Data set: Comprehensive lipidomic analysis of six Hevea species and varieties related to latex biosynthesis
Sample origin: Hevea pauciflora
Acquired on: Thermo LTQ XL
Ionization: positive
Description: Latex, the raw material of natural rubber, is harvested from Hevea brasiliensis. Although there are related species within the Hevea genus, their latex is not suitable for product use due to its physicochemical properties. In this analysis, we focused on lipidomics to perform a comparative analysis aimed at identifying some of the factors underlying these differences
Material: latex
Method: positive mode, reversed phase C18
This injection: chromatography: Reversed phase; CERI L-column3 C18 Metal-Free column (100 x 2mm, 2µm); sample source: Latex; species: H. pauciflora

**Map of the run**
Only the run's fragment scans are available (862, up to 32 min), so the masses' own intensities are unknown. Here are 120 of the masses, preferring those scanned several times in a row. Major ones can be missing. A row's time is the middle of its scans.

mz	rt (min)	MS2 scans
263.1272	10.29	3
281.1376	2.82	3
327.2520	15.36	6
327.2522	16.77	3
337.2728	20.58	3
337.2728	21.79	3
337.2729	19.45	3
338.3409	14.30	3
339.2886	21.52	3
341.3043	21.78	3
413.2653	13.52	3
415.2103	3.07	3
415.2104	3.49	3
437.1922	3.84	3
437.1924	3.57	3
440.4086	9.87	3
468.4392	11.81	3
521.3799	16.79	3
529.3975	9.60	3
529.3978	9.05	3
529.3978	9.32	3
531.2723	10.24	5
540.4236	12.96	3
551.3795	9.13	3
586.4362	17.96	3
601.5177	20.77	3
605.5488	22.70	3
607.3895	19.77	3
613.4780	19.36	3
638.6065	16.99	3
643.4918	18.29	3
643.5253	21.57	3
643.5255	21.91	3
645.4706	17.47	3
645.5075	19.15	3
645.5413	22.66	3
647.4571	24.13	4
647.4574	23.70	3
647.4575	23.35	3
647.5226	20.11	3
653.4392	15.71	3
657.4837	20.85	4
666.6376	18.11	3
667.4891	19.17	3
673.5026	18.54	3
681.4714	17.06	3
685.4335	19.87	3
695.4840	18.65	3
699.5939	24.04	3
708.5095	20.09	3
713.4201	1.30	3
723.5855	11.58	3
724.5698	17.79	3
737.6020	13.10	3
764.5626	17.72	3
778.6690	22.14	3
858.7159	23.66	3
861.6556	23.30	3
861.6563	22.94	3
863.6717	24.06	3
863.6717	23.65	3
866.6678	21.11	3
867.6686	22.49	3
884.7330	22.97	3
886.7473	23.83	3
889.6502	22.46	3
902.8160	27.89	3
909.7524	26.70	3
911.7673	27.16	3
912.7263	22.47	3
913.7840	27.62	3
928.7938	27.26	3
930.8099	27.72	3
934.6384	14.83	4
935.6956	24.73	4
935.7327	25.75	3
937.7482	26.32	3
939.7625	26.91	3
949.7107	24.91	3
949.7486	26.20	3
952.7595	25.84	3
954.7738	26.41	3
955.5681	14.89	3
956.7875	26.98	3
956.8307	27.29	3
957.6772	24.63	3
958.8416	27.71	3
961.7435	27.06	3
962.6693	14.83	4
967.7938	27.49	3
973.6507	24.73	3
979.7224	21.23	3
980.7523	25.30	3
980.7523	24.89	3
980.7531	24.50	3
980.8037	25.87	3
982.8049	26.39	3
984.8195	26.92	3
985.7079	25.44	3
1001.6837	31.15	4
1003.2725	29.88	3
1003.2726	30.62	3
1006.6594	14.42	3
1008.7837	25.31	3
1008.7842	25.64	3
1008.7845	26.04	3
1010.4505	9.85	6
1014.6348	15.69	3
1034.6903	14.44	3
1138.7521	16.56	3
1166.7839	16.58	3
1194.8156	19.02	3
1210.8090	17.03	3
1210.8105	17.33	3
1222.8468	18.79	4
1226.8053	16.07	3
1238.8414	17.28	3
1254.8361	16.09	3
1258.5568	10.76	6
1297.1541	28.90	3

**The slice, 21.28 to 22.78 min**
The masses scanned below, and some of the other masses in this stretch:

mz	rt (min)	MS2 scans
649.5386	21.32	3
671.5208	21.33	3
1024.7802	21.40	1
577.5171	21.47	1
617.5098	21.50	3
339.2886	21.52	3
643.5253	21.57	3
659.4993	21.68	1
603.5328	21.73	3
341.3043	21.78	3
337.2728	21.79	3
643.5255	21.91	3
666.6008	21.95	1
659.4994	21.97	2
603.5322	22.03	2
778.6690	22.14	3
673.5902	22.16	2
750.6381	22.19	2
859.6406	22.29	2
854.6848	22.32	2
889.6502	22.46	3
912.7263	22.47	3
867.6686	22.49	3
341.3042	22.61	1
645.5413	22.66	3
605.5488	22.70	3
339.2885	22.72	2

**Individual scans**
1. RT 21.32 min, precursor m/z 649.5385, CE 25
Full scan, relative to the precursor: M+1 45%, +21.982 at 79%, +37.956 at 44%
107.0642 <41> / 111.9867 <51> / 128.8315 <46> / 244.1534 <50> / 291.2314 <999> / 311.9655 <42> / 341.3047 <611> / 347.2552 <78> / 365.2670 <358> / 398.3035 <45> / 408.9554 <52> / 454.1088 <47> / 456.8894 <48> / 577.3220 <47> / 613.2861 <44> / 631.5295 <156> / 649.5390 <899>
Tentative composition C40H73O6+.

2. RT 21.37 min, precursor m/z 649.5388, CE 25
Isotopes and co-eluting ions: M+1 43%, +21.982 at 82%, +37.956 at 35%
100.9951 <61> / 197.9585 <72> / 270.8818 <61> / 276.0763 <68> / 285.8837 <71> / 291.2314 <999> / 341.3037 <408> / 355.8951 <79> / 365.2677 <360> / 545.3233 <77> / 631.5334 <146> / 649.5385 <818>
Tentative composition C40H73O6+.

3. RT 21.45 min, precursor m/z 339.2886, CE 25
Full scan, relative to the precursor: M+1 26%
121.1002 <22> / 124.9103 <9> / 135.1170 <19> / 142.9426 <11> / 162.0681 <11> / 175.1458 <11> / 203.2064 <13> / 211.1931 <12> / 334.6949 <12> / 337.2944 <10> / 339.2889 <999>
Tentative composition C21H39O3+.

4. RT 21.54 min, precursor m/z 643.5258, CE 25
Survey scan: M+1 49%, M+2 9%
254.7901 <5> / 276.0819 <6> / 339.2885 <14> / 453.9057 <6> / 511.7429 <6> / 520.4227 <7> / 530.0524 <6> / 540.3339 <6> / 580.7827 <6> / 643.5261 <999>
Tentative composition C39H72NaO5+. A better scan would help confirm this.

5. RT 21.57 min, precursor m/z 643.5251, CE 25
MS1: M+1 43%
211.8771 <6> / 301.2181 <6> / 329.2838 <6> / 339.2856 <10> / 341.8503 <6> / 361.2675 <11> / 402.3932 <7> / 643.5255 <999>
Tentative composition C39H72NaO5+. A better scan would help confirm this.

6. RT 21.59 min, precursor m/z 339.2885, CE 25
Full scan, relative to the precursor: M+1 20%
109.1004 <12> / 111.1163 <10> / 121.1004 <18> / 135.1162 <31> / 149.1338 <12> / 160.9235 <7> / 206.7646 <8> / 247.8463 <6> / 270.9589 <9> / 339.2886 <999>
C21H39O3+; most likely C21H38O3 as [M+H]+. No structure assigned.
Fragment ions: 339.2886 C21H39O3+ precursor; 135.1162 C10H15+; 121.1004 C9H13+; 111.1163 C8H15+; 109.1004 C8H13+

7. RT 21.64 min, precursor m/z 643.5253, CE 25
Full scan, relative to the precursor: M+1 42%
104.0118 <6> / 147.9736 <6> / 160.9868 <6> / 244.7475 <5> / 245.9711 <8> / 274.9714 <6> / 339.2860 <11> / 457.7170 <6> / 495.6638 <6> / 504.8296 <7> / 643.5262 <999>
Likely inorganic or metal-containing ion.

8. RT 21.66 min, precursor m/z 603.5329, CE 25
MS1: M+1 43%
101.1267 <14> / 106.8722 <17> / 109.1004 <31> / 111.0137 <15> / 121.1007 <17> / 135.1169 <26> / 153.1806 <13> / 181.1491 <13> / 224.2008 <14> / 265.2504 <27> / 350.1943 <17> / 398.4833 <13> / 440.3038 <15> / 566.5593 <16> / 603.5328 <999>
Tentative composition C39H71O4+.

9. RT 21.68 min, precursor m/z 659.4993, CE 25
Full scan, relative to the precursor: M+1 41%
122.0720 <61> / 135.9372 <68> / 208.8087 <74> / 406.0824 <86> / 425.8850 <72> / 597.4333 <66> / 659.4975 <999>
The ion is C39H72KO5+. This ion alone may not settle the call.

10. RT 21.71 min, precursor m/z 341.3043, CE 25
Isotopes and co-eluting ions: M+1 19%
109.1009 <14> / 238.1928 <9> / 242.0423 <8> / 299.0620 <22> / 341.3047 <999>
Tentative composition C21H41O3+. May be an in-source fragment.

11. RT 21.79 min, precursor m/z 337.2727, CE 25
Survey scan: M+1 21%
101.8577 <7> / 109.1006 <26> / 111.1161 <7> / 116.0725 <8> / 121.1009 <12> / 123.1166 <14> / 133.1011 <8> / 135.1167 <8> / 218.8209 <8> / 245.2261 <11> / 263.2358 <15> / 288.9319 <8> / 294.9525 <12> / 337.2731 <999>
The ion is C21H37O3+.
Fragment ions: 337.2731 C21H37O3+ precursor; 263.2358 C18H31O+ loss of C3H6O2; 245.2261 C18H29+ loss of C3H8O3; 135.1167 C10H15+; 133.1011 C10H13+; 123.1166 C9H15+; 121.1009 C9H13+; 111.1161 C8H15+; 109.1006 C8H13+

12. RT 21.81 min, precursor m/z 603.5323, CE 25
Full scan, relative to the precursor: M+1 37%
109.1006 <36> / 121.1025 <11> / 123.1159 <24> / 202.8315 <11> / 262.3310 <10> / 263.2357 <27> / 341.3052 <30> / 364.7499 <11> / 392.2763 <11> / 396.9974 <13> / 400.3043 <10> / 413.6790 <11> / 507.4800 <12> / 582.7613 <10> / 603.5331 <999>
Tentative composition C39H71O4+. A better scan would help confirm this.

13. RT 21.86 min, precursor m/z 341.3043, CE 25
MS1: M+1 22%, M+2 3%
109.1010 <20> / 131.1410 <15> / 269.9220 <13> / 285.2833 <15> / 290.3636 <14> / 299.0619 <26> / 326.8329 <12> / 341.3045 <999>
Tentative composition C21H41O3+. A better scan would help confirm this.

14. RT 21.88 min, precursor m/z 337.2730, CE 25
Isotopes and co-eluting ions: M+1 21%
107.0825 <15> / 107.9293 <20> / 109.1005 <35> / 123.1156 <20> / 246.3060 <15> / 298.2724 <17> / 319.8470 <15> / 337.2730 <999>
The ion is C21H37O3+.

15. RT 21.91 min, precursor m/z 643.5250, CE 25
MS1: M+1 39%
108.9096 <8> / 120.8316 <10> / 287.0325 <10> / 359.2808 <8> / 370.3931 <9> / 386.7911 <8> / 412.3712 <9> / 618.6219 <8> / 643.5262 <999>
Tentative composition C39H72NaO5+. This ion alone may not settle the call.

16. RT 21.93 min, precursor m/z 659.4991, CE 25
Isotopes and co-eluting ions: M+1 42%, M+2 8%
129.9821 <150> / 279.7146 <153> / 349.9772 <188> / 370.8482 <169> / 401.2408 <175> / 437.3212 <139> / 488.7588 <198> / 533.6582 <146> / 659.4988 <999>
Likely inorganic or metal-containing ion.

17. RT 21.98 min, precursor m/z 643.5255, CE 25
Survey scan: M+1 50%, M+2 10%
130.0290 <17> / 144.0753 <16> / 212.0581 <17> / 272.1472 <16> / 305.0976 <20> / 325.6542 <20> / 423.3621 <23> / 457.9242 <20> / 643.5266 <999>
Tentative composition C39H72NaO5+. This ion alone may not settle the call.

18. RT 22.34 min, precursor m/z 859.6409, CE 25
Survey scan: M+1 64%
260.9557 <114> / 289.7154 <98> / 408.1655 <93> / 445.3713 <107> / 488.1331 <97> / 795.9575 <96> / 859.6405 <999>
Tentative composition C53H88NaO7+. This ion alone may not settle the call.

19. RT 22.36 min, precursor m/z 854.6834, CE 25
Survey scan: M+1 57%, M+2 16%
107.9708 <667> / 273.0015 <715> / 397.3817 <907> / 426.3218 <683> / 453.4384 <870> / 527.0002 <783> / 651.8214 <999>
Tentative composition C53H92NO7+. A better scan would help confirm this. Much of the strong signal is not assigned to this ion.

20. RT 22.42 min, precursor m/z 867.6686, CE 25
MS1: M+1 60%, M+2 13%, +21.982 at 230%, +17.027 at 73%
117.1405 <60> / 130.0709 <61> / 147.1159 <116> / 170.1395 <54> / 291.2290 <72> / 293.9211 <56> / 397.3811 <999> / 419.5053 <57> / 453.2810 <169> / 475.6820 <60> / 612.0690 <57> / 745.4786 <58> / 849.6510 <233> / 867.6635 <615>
No confident match or formula.

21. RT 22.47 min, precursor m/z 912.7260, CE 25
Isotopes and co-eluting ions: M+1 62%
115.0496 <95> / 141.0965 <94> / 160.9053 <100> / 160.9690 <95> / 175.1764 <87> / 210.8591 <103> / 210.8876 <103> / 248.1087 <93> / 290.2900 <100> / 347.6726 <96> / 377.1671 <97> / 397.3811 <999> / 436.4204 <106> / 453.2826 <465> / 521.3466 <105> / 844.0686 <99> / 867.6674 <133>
Neutral losses: C2H7N to 867.6674.

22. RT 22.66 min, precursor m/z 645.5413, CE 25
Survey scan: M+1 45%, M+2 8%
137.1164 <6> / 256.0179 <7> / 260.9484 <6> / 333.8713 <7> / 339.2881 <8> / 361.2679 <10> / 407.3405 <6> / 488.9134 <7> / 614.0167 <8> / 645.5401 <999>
Tentative composition C39H74NaO5+.

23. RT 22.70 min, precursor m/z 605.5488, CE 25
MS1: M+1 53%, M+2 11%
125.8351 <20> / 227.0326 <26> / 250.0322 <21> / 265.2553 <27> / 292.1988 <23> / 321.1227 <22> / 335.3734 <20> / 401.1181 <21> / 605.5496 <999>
Tentative composition C39H73O4+. A better scan would help confirm this.

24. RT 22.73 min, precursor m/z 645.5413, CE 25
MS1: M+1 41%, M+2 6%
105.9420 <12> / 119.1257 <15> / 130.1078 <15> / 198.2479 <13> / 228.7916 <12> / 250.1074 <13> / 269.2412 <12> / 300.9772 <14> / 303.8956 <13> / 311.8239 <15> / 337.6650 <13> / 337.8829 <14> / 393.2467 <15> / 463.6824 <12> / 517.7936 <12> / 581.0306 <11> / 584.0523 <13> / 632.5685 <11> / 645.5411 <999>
The ion is C39H74NaO5+. This ion alone may not settle the call.

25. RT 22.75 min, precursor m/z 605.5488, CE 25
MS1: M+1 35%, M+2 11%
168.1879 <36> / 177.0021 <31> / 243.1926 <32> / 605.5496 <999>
Tentative composition C39H73O4+. A better scan would help confirm this.

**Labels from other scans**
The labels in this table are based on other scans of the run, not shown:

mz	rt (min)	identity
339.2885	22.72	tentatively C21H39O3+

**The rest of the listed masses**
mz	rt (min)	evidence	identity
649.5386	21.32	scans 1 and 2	tentatively C40H73O6+
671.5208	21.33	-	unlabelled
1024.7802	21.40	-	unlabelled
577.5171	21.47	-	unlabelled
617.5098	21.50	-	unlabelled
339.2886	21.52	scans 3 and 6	probably C21H38O3 [M+H]+
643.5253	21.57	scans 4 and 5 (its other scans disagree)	tentatively C39H72NaO5+
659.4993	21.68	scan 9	probably C39H72KO5+
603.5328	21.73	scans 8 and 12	tentatively C39H71O4+
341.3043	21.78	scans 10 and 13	tentatively C21H41O3+
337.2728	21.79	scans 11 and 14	C21H37O3+
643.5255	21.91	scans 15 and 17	tentatively C39H72NaO5+
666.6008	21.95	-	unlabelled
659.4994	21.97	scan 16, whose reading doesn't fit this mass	unlabelled
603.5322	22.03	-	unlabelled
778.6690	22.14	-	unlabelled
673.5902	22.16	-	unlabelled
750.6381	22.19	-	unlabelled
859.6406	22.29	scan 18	tentatively C53H88NaO7+
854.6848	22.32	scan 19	tentatively C53H92NO7+ (the spectrum may be mixed)
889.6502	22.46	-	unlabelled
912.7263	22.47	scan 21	unlabelled
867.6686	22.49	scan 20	unlabelled
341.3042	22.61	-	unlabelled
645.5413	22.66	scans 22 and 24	tentatively C39H74NaO5+
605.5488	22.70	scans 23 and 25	tentatively C39H73O4+